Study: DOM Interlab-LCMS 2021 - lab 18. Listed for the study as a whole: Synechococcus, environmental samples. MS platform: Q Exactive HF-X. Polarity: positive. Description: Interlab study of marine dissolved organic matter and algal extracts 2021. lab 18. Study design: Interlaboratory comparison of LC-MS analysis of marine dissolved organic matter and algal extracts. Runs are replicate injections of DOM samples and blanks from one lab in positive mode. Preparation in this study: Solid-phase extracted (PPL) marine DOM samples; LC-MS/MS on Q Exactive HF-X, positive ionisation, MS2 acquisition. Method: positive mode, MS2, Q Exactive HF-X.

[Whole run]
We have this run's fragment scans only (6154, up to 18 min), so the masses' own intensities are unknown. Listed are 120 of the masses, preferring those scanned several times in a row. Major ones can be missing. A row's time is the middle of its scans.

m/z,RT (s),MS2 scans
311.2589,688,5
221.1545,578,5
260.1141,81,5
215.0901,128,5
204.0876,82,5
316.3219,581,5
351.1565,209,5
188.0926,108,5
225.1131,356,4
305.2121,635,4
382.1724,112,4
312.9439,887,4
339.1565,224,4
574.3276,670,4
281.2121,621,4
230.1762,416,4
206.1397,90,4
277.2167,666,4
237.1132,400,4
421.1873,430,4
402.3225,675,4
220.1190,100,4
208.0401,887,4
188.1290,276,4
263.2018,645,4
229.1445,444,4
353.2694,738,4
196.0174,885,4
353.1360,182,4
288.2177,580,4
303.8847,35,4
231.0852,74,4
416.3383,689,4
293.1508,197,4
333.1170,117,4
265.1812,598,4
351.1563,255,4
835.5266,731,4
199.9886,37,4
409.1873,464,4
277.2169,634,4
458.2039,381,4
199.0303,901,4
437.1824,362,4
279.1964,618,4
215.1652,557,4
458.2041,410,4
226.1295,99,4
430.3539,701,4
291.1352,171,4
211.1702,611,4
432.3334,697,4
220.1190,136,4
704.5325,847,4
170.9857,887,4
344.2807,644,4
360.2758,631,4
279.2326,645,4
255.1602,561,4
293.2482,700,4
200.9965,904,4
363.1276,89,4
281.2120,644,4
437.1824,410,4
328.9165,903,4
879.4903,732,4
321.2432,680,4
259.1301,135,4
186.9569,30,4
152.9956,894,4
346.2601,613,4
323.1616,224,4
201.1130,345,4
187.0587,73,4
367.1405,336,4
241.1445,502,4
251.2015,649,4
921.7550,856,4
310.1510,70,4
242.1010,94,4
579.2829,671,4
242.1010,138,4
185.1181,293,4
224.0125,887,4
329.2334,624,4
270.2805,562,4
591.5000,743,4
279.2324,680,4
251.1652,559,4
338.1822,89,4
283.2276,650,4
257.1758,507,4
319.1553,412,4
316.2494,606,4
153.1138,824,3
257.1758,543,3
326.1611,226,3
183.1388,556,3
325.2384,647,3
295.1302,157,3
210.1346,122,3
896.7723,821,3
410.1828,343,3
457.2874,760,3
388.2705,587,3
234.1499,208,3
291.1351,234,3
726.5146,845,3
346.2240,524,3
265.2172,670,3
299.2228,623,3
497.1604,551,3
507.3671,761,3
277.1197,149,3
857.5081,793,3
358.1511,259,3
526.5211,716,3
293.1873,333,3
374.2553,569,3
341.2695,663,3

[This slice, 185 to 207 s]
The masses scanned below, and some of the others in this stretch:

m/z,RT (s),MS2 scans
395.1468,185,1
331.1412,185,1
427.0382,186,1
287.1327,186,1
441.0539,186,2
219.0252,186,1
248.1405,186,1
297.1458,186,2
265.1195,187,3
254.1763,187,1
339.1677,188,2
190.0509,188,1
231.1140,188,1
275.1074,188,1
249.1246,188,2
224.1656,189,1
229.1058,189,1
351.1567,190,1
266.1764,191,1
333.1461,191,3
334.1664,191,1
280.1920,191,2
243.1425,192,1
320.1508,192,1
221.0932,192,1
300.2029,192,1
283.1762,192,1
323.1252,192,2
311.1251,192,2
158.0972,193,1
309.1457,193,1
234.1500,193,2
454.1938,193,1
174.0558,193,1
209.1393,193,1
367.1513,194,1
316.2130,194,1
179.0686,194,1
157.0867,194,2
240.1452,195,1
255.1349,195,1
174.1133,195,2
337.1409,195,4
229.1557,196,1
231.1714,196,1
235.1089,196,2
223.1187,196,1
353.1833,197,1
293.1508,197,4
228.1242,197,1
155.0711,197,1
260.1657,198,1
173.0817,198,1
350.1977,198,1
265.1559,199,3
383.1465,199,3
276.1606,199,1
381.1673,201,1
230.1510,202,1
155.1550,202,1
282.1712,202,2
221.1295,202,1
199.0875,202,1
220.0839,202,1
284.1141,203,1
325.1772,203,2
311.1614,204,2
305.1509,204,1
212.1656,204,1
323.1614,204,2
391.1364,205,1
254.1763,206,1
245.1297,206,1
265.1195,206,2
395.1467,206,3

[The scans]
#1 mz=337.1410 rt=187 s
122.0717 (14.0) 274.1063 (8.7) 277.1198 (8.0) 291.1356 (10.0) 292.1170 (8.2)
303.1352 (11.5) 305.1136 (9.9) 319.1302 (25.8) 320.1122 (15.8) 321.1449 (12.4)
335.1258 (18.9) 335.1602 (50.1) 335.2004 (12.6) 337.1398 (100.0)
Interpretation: Best ion formula, uncertain: C16H21N2O6+. Estimated probability 0.52.
Fragment ions: m/z 277.1198 C14H17N2O4+ (C2H4O2 lost); m/z 291.1356 C15H19N2O4+ (CH2O2 lost); m/z 292.1170 C15H18NO5+ (CH3NO lost); m/z 305.1136 C15H17N2O5+ (CH4O lost); m/z 319.1302 C16H19N2O5+ (H2O lost); m/z 320.1122 C16H18NO6+ (NH3 lost); m/z 337.1398 C16H21N2O6+ (precursor)

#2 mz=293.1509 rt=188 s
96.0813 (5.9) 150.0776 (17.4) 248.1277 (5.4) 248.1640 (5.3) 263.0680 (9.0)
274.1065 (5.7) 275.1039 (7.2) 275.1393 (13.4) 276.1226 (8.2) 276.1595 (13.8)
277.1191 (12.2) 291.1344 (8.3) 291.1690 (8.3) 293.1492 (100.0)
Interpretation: Best ion formula, uncertain: C15H21N2O4+. A better scan would help confirm this. Estimated probability 0.87.
Possible structures for C15H20N2O4 [M+H]+ (probability): 0.09 Bripiodionen, CC(C)C1OC(=C2C(=O)C(CC(N)=O)N=C2O)C=CC1C; 0.03 Fusarochromanone, CC1(C)CC(=O)c2c(ccc(C(=O)CC(N)CO)c2N)O1; 0.88 other
Fragment ions: m/z 96.0813 C6H10N+; m/z 248.1277 C14H18NO3+ (CH3NO lost); m/z 275.1393 C15H19N2O3+ (H2O lost); m/z 276.1226 C15H18NO4+ (NH3 lost); m/z 277.1191 C14H17N2O4+ (CH4 lost); m/z 293.1492 C15H21N2O4+ (precursor)

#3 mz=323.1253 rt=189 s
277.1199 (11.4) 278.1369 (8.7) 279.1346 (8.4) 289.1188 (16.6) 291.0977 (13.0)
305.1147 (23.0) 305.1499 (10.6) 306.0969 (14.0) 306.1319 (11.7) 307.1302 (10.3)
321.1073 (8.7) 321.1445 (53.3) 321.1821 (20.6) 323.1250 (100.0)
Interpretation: Best ion formula, uncertain: C15H19N2O6+. A better scan would help confirm this. Estimated probability 0.53.
Fragment ions: m/z 277.1199 C14H17N2O4+ (CH2O2 lost); m/z 279.1346 C14H19N2O4+ (CO2 lost); m/z 291.0977 C14H15N2O5+ (CH4O lost); m/z 305.1147 C15H17N2O5+ (H2O lost); m/z 306.0969 C15H16NO6+ (NH3 lost); m/z 323.1250 C15H19N2O6+ (precursor)

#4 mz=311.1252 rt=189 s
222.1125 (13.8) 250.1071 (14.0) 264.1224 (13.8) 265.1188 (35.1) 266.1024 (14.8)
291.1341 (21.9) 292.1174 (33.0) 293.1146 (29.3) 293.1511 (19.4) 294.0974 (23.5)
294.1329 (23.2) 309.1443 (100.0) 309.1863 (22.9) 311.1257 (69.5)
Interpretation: Ion C14H19N2O6+, likely [M+H]+ of C14H18N2O6; structure open.

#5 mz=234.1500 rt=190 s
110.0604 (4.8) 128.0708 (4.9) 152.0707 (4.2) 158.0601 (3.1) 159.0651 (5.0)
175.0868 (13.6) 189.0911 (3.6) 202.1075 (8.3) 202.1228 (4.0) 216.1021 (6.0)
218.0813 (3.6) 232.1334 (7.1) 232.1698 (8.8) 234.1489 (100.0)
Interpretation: Best ion formula, uncertain: C14H20NO2+.

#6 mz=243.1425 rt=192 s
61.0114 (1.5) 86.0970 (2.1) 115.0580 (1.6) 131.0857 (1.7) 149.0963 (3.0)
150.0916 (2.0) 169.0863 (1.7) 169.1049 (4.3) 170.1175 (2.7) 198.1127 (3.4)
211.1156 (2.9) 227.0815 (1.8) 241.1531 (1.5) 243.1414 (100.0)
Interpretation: Losses from the precursor: CH4O to 211.1156. Fragments with one fitting formula: 86.0970 C5H12N+. Often a marker: 86.0970 (leucine or isoleucine immonium); isomers are possible. Formula: undetermined. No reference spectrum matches.

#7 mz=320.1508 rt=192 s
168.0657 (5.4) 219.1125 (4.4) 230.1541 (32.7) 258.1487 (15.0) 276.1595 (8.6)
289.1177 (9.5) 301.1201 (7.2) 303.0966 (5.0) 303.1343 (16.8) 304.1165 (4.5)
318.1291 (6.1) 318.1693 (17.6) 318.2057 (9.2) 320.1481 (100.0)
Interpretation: Best ion formula, uncertain: C17H22NO5+.

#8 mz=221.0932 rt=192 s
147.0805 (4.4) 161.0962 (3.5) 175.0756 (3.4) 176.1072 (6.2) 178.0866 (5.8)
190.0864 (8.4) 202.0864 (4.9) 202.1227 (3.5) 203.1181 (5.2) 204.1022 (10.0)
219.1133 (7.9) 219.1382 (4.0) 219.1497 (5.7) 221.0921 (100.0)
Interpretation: Best ion formula, uncertain: C11H13N2O3+.

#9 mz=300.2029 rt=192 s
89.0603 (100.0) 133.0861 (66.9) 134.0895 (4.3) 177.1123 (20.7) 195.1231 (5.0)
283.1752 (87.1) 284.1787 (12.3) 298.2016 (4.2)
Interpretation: Best structure, with high confidence: Hexaethylene glycol, OCCOCCOCCOCCOCCOCCO (C12H26O7, [M+NH4]+). Estimated probability 0.93.
Possible structures for C12H26O7 [M+NH4]+ (probability): 0.93 Hexaethylene glycol, OCCOCCOCCOCCOCCOCCO; 0.07 other
Fragment ions: m/z 89.0603 C4H9O2+; m/z 133.0861 C6H13O3+; m/z 195.1231 C8H19O5+; m/z 283.1752 C12H27O7+ (NH3 lost)

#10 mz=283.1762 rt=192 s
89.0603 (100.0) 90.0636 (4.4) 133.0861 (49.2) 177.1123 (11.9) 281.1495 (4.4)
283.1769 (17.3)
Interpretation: Appears at about the same time as scan 9, and together they fit one molecule, C12H26O7, as [M+NH4]+ there and [M+H]+ here. [M+H]+, C12H26O7, OCCOCCOCCOCCOCCOCCO, Hexaethylene glycol [level 2].
Fragment ions: m/z 89.0603 C4H9O2+; m/z 133.0861 C6H13O3+; m/z 177.1123 C8H17O4+; m/z 283.1769 C12H27O7+ (precursor)

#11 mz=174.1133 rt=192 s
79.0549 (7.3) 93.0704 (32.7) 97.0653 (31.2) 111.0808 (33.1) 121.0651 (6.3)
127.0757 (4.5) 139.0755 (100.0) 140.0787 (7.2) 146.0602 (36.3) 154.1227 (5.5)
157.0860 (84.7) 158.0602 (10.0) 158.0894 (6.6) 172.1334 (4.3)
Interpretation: Ion C8H16NO3+, likely [M+NH4]+ of C8H12O3; structure open. Estimated probability 0.90.
Fragment ions: m/z 79.0549 C6H7+; m/z 93.0704 C7H9+; m/z 97.0653 C6H9O+ (C2H7NO2 lost); m/z 111.0808 C7H11O+ (CH5NO2 lost); m/z 121.0651 C8H9O+ (2 H2O + NH3 lost); m/z 127.0757 C7H11O2+ (CH5NO lost); m/z 139.0755 C8H11O2+ (H2O + NH3 lost); m/z 157.0860 C8H13O3+ (NH3 lost)

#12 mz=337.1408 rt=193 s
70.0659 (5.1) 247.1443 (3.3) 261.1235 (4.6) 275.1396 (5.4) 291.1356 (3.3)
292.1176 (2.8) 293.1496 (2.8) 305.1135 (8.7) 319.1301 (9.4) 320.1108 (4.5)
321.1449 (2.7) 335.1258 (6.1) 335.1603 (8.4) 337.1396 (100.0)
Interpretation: Best ion formula, uncertain: C16H21N2O6+. Estimated probability 0.52.
Fragment ions: m/z 70.0659 C4H8N+; m/z 247.1443 C14H19N2O2+ (C2H2O4 lost); m/z 261.1235 C14H17N2O3+ (C2H4O3 lost); m/z 275.1396 C15H19N2O3+ (CH2O3 lost); m/z 291.1356 C15H19N2O4+ (CH2O2 lost); m/z 292.1176 C15H18NO5+ (CH3NO lost); m/z 293.1496 C15H21N2O4+ (CO2 lost); m/z 305.1135 C15H17N2O5+ (CH4O lost); m/z 319.1301 C16H19N2O5+ (H2O lost); m/z 337.1396 C16H21N2O6+ (precursor)

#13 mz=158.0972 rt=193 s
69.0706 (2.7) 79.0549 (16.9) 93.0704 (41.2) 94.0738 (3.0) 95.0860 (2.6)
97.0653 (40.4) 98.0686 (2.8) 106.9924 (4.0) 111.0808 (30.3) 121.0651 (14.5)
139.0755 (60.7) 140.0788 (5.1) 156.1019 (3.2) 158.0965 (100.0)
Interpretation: Best ion formula, uncertain: C11H12N+.

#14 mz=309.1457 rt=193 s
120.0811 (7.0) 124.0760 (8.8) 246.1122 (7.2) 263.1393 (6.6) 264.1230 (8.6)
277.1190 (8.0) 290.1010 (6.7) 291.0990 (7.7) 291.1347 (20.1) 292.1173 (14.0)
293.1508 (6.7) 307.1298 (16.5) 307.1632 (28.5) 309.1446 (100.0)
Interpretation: Best ion formula, uncertain: C15H21N2O5+. Estimated probability 0.81.
Fragment ions: m/z 120.0811 C8H10N+; m/z 124.0760 C7H10NO+; m/z 246.1122 C14H16NO3+ (CH5NO2 lost); m/z 263.1393 C14H19N2O3+ (CH2O2 lost); m/z 264.1230 C14H18NO4+ (CH3NO lost); m/z 277.1190 C14H17N2O4+ (CH4O lost); m/z 291.1347 C15H19N2O4+ (H2O lost); m/z 292.1173 C15H18NO5+ (NH3 lost); m/z 309.1446 C15H21N2O5+ (precursor)

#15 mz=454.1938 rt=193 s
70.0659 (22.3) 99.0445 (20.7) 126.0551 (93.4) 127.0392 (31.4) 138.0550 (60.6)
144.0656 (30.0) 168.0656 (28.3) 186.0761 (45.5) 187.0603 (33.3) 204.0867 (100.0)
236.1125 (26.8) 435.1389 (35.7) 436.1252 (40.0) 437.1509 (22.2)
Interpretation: Ion C18H32NO12+, likely [M+H]+ of C18H31NO12; structure open. Estimated probability 0.94. Class: Organooxygen compounds.
Fragment ions: m/z 70.0659 C4H8N+; m/z 99.0445 C5H7O2+; m/z 126.0551 C6H8NO2+; m/z 127.0392 C6H7O3+; m/z 138.0550 C7H8NO2+; m/z 144.0656 C6H10NO3+; m/z 168.0656 C8H10NO3+; m/z 186.0761 C8H12NO4+; m/z 187.0603 C8H11O5+; m/z 204.0867 C8H14NO5+; m/z 236.1125 C9H18NO6+

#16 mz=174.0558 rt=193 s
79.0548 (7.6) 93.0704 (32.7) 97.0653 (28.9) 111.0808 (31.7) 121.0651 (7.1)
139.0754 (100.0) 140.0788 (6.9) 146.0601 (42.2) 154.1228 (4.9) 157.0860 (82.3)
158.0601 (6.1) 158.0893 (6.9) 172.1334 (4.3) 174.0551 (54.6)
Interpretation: Ion C10H8NO2+, likely [M+H]+ of C10H7NO2; structure open. Some main peaks are unassigned, so the spectrum may be mixed.

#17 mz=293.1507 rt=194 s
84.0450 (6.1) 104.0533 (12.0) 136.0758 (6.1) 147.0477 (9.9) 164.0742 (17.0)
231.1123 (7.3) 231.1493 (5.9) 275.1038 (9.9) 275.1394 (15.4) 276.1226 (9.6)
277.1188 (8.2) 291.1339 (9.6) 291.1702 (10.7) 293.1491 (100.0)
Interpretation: Ion C15H21N2O4+, likely [M+H]+ of C15H20N2O4; structure open. Estimated probability 0.85.
Possible structures for C15H20N2O4 [M+H]+ (probability): 0.19 Filaminast, COc1ccc(C(C)=NOC(N)=O)cc1OC1CCCC1; 0.81 other
Fragment ions: m/z 84.0450 C4H6NO+; m/z 136.0758 C8H10NO+; m/z 231.1123 C13H15N2O2+ (C2H6O2 lost); m/z 231.1493 C14H19N2O+ (CH2O3 lost); m/z 275.1394 C15H19N2O3+ (H2O lost); m/z 276.1226 C15H18NO4+ (NH3 lost); m/z 277.1188 C14H17N2O4+ (CH4 lost); m/z 293.1491 C15H21N2O4+ (precursor)

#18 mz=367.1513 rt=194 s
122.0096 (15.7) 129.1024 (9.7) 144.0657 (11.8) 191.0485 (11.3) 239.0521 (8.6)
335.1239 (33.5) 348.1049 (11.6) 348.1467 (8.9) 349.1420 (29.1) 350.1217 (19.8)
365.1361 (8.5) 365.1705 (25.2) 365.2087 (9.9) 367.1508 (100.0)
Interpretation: Best ion formula, uncertain: C17H23N2O7+. Estimated probability 0.57.
Fragment ions: m/z 122.0096 C2H4NO5+; m/z 129.1024 C6H13N2O+; m/z 144.0657 C6H10NO3+; m/z 335.1239 C16H19N2O6+ (CH4O lost); m/z 349.1420 C17H21N2O6+ (H2O lost); m/z 367.1508 C17H23N2O7+ (precursor)

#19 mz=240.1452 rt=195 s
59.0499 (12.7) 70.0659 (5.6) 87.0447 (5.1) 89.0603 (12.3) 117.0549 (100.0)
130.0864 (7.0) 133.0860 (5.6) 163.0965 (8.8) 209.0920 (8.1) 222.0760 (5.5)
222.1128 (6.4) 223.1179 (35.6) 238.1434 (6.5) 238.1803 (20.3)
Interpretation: Ion C9H22NO6+, likely [M+NH4]+ of C9H18O6; structure open. Estimated probability 0.99.
Fragment ions: m/z 59.0499 C3H7O+; m/z 87.0447 C4H7O2+; m/z 89.0603 C4H9O2+; m/z 117.0549 C5H9O3+; m/z 133.0860 C6H13O3+; m/z 163.0965 C7H15O4+ (C2H7NO2 lost); m/z 223.1179 C9H19O6+ (NH3 lost)

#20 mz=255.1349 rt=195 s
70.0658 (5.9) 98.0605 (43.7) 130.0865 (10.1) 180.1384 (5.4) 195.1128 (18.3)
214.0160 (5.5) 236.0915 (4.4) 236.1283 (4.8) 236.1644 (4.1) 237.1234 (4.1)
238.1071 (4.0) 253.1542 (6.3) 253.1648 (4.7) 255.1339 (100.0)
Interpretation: Ion C12H19N2O4+, likely [M+H]+ of C12H18N2O4; structure open. Estimated probability 0.86.
Fragment ions: m/z 70.0658 C4H8N+; m/z 98.0605 C5H8NO+; m/z 130.0865 C6H12NO2+; m/z 180.1384 C11H18NO+ (CHNO3 lost); m/z 195.1128 C10H15N2O2+ (C2H4O2 lost); m/z 237.1234 C12H17N2O3+ (H2O lost); m/z 238.1071 C12H16NO4+ (NH3 lost); m/z 255.1339 C12H19N2O4+ (precursor)

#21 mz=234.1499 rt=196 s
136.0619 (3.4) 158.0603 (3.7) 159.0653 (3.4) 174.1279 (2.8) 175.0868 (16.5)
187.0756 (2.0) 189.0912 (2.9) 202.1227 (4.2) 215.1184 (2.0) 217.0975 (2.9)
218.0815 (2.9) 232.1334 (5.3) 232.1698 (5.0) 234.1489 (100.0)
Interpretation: Best ion formula, uncertain: C14H20NO2+. A better scan would help confirm this.

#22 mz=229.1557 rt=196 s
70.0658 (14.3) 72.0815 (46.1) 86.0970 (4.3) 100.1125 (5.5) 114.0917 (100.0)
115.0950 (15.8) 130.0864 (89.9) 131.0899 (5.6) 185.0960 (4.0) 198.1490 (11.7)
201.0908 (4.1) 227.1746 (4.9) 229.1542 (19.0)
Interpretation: Ion C11H21N2O3+, likely [M+H]+ of C11H20N2O3; structure open. Estimated probability 0.99.
Fragment ions: m/z 70.0658 C4H8N+; m/z 72.0815 C4H10N+; m/z 86.0970 C5H12N+; m/z 100.1125 C6H14N+; m/z 114.0917 C6H12NO+; m/z 130.0864 C6H12NO2+ (C5H9NO lost); m/z 229.1542 C11H21N2O3+ (precursor)

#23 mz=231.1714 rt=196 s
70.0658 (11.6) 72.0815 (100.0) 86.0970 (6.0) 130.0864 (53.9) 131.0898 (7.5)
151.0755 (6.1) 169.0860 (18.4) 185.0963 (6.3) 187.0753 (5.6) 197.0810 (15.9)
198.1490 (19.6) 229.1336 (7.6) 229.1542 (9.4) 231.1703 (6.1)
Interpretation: Ion C11H23N2O3+, likely [M+H]+ of C11H22N2O3; structure open. Estimated probability 1.00.
Fragment ions: m/z 70.0658 C4H8N+; m/z 72.0815 C4H10N+; m/z 86.0970 C5H12N+; m/z 130.0864 C6H12NO2+; m/z 231.1703 C11H23N2O3+ (precursor)

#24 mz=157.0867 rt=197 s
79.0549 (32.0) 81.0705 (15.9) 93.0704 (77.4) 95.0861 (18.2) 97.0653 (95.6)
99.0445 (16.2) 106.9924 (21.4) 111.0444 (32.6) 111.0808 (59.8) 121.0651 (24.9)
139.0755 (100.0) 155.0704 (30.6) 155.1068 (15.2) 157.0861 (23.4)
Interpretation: Comes out with scan 11, and the two masses fit one molecule, C8H12O3, as [M+NH4]+ there and [M+H]+ here. The ion is then C8H13O3+.
Fragment ions: m/z 79.0549 C6H7+ (C2H6O3 lost); m/z 81.0705 C6H9+ (C2H4O3 lost); m/z 93.0704 C7H9+ (CH2O2 + H2O lost); m/z 95.0861 C7H11+ (CH2O3 lost); m/z 97.0653 C6H9O+ (C2H4O2 lost); m/z 99.0445 C5H7O2+ (C3H6O lost); m/z 111.0444 C6H7O2+ (C2H6O lost); m/z 111.0808 C7H11O+ (CH2O2 lost); m/z 121.0651 C8H9O+ (2 H2O lost); m/z 139.0755 C8H11O2+ (H2O lost); m/z 157.0861 C8H13O3+ (precursor)

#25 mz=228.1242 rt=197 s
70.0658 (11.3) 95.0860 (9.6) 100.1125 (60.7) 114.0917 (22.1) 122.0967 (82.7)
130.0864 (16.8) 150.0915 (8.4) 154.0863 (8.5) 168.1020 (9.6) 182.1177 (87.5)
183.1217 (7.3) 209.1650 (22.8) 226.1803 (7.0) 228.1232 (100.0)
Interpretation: Ion C11H18NO4+, likely [M+H]+ of C11H17NO4; structure open. Estimated probability 0.98.
Fragment ions: m/z 70.0658 C4H8N+; m/z 95.0860 C7H11+; m/z 100.1125 C6H14N+; m/z 114.0917 C6H12NO+; m/z 122.0967 C8H12N+; m/z 130.0864 C6H12NO2+ (C5H6O2 lost); m/z 150.0915 C9H12NO+ (C2H6O3 lost); m/z 154.0863 C8H12NO2+ (C3H6O2 lost); m/z 168.1020 C9H14NO2+ (C2H4O2 lost); m/z 182.1177 C10H16NO2+ (CH2O2 lost); m/z 228.1232 C11H18NO4+ (precursor)

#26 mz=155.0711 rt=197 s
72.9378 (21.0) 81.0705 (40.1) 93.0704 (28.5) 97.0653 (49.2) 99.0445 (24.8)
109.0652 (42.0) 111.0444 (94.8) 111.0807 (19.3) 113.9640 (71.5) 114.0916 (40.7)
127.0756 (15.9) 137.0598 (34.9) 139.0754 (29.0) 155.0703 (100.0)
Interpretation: Composition C8H11O3+; not identified further. Estimated probability 1.00.
Fragment ions: m/z 81.0705 C6H9+ (C2H2O3 lost); m/z 93.0704 C7H9+ (CH2O3 lost); m/z 97.0653 C6H9O+ (C2H2O2 lost); m/z 99.0445 C5H7O2+ (C3H4O lost); m/z 109.0652 C7H9O+ (CH2O2 lost); m/z 111.0444 C6H7O2+ (C2H4O lost); m/z 111.0807 C7H11O+ (CO2 lost); m/z 127.0756 C7H11O2+ (CO lost); m/z 137.0598 C8H9O2+ (H2O lost); m/z 155.0703 C8H11O3+ (precursor)

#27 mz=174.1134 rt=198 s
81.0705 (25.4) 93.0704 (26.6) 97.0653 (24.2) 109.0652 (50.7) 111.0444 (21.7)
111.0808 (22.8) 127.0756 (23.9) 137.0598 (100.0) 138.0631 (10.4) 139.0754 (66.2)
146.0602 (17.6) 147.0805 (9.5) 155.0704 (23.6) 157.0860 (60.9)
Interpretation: Ion C8H16NO3+, likely [M+NH4]+ of C8H12O3; structure open. Estimated probability 0.98.
Fragment ions: m/z 81.0705 C6H9+ (C2H7NO3 lost); m/z 93.0704 C7H9+; m/z 97.0653 C6H9O+ (C2H7NO2 lost); m/z 109.0652 C7H9O+; m/z 111.0444 C6H7O2+; m/z 111.0808 C7H11O+ (CH5NO2 lost); m/z 127.0756 C7H11O2+ (CH5NO lost); m/z 139.0754 C8H11O2+ (H2O + NH3 lost); m/z 157.0860 C8H13O3+ (NH3 lost)

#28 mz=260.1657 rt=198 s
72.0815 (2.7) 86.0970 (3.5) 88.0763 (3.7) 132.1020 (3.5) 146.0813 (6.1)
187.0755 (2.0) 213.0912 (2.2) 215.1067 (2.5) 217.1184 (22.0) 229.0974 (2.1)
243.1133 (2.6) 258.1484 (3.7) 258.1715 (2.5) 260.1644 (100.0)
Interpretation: Best ion formula, uncertain: C16H22NO2+.

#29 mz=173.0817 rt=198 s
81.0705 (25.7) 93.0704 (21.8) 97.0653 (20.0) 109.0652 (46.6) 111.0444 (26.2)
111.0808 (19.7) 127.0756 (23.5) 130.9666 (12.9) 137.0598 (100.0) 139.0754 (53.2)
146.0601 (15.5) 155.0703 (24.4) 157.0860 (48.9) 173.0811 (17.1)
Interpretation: Composition C8H13O4+; not identified further. Estimated probability 1.00.
Fragment ions: m/z 81.0705 C6H9+ (C2H4O4 lost); m/z 93.0704 C7H9+ (CH4O4 lost); m/z 97.0653 C6H9O+ (C2H4O3 lost); m/z 109.0652 C7H9O+ (CH2O2 + H2O lost); m/z 111.0444 C6H7O2+ (C2H6O2 lost); m/z 111.0808 C7H11O+ (CH2O3 lost); m/z 127.0756 C7H11O2+ (CH2O2 lost); m/z 137.0598 C8H9O2+ (2 H2O lost); m/z 155.0703 C8H11O3+ (H2O lost); m/z 173.0811 C8H13O4+ (precursor)

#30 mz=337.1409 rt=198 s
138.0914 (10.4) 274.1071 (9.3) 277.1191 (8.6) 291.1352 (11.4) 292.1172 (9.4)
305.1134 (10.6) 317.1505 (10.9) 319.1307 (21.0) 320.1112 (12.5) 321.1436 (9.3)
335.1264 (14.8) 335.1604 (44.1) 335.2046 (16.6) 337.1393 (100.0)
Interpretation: Best ion formula, uncertain: C16H21N2O6+. Estimated probability 0.52.
Fragment ions: m/z 138.0914 C8H12NO+; m/z 274.1071 C15H16NO4+ (CH5NO2 lost); m/z 277.1191 C14H17N2O4+ (C2H4O2 lost); m/z 291.1352 C15H19N2O4+ (CH2O2 lost); m/z 292.1172 C15H18NO5+ (CH3NO lost); m/z 305.1134 C15H17N2O5+ (CH4O lost); m/z 319.1307 C16H19N2O5+ (H2O lost); m/z 337.1393 C16H21N2O6+ (precursor)

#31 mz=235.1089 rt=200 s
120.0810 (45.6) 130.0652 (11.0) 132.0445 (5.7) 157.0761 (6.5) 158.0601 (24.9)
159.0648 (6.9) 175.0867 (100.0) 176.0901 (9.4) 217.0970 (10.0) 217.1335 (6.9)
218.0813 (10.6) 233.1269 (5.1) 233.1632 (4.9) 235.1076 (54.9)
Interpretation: Composition C12H15N2O3+; not identified further. Estimated probability 1.00.
Fragment ions: m/z 120.0810 C8H10N+; m/z 130.0652 C9H8N+; m/z 132.0445 C8H6NO+; m/z 157.0761 C10H9N2+ (C2H6O3 lost); m/z 158.0601 C10H8NO+ (C2H7NO2 lost); m/z 175.0867 C10H11N2O+ (C2H4O2 lost); m/z 217.0970 C12H13N2O2+ (H2O lost); m/z 218.0813 C12H12NO3+ (NH3 lost); m/z 235.1076 C12H15N2O3+ (precursor)

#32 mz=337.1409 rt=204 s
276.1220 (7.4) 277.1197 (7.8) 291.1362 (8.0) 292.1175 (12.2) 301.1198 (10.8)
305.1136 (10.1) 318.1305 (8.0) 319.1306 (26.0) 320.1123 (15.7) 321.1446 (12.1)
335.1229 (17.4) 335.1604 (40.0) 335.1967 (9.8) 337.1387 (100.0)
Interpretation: Best ion formula, uncertain: C16H21N2O6+. Estimated probability 0.52.
Fragment ions: m/z 276.1220 C15H18NO4+ (CH3NO2 lost); m/z 277.1197 C14H17N2O4+ (C2H4O2 lost); m/z 291.1362 C15H19N2O4+ (CH2O2 lost); m/z 292.1175 C15H18NO5+ (CH3NO lost); m/z 301.1198 C16H17N2O4+ (2 H2O lost); m/z 305.1136 C15H17N2O5+ (CH4O lost); m/z 319.1306 C16H19N2O5+ (H2O lost); m/z 320.1123 C16H18NO6+ (NH3 lost); m/z 337.1387 C16H21N2O6+ (precursor)

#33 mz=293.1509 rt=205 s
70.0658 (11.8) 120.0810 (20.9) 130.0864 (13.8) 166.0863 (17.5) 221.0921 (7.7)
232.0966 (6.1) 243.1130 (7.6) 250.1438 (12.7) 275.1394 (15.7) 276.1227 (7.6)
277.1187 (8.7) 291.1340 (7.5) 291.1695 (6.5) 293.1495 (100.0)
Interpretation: Composition C15H21N2O4+; not identified further. Estimated probability 0.96.
Fragment ions: m/z 70.0658 C4H8N+; m/z 120.0810 C8H10N+; m/z 130.0864 C6H12NO2+; m/z 166.0863 C9H12NO2+; m/z 221.0921 C11H13N2O3+ (C4H8O lost); m/z 232.0966 C13H14NO3+ (C2H7NO lost); m/z 243.1130 C14H15N2O2+; m/z 250.1438 C14H20NO3+ (HNCO lost); m/z 275.1394 C15H19N2O3+ (H2O lost); m/z 276.1227 C15H18NO4+ (NH3 lost); m/z 277.1187 C14H17N2O4+ (CH4 lost); m/z 293.1495 C15H21N2O4+ (precursor)

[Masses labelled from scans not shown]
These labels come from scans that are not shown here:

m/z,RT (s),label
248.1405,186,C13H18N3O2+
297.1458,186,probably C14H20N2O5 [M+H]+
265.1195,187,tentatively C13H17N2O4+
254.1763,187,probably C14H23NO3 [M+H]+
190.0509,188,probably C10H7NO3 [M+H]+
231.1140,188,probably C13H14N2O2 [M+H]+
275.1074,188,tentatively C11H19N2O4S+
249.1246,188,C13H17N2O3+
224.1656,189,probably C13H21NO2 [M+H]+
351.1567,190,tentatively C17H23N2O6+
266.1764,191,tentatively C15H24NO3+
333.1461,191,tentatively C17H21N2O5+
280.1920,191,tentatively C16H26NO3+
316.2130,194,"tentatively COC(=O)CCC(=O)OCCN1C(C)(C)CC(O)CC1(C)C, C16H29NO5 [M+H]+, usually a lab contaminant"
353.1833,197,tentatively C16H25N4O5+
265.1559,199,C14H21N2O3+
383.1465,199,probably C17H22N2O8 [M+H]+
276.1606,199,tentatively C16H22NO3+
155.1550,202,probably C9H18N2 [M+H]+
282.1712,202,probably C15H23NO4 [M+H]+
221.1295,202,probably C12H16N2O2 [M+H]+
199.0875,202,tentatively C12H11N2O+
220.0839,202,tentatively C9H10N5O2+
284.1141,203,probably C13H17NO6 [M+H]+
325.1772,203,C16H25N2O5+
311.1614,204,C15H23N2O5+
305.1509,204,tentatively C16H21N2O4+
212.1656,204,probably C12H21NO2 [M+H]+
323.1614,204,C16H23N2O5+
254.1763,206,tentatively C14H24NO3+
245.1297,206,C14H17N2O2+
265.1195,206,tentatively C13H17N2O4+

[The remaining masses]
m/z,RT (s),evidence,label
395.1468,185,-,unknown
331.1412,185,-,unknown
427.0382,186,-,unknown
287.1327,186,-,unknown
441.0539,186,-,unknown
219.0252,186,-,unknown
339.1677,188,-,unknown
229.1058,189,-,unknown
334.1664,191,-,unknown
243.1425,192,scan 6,unknown
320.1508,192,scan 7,tentatively C17H22NO5+
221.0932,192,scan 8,tentatively C11H13N2O3+
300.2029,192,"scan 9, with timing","probably [M+NH4]+ of the molecule that gives 283.1762 (putatively Hexaethylene glycol), usually a lab contaminant"
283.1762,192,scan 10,"putatively Hexaethylene glycol, C12H26O7 [M+H]+, usually a lab contaminant"
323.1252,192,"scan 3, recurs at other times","tentatively C15H19N2O6+ (perhaps background, or a peak's tail)"
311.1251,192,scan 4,probably C14H18N2O6 [M+H]+
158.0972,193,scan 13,tentatively C11H12N+
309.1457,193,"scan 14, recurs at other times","tentatively C15H21N2O5+ (perhaps background, or a peak's tail)"
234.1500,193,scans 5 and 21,tentatively C14H20NO2+
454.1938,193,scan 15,probably C18H31NO12 [M+H]+
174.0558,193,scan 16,probably C10H7NO2 [M+H]+ (the spectrum may be mixed)
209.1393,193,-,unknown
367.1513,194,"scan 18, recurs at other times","tentatively C17H23N2O7+ (perhaps background, or a peak's tail)"
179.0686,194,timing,probably [M+Na]+ of the molecule that gives 174.1133 (C8H12O3)
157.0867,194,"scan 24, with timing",probably [M+H]+ of the molecule that gives 174.1133 (C8H12O3)
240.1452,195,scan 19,probably C9H18O6 [M+NH4]+
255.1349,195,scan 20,probably C12H18N2O4 [M+H]+
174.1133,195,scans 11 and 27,probably C8H12O3 [M+NH4]+
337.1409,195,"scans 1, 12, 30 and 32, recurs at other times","tentatively C16H21N2O6+ (perhaps background, or a peak's tail)"
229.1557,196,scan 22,probably C11H20N2O3 [M+H]+
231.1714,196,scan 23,probably C11H22N2O3 [M+H]+
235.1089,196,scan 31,C12H15N2O3+
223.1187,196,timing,probably [M+H]+ of the molecule that gives 240.1452 (C9H18O6)
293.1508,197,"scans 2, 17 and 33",probably C15H20N2O4 [M+H]+
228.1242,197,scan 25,probably C11H17NO4 [M+H]+
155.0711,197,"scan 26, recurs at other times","C8H11O3+ (perhaps background, or a peak's tail)"
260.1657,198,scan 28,tentatively C16H22NO2+
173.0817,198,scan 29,C8H13O4+
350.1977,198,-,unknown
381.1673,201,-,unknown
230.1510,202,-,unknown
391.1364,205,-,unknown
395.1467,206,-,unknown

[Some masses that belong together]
- At 192 s, 2 masses probably come from one molecule, putatively Hexaethylene glycol (C12H26O7), usually a lab contaminant: 283.1762 [M+H]+ and 300.2029 [M+NH4]+.
- At 195 s, 2 masses probably come from one molecule, C9H18O6: 240.1452 [M+NH4]+ and 223.1187 [M+H]+.
- At 195 s, 3 masses probably come from one molecule, C8H12O3: 174.1133 [M+NH4]+, 157.0867 [M+H]+ and 179.0686 [M+Na]+.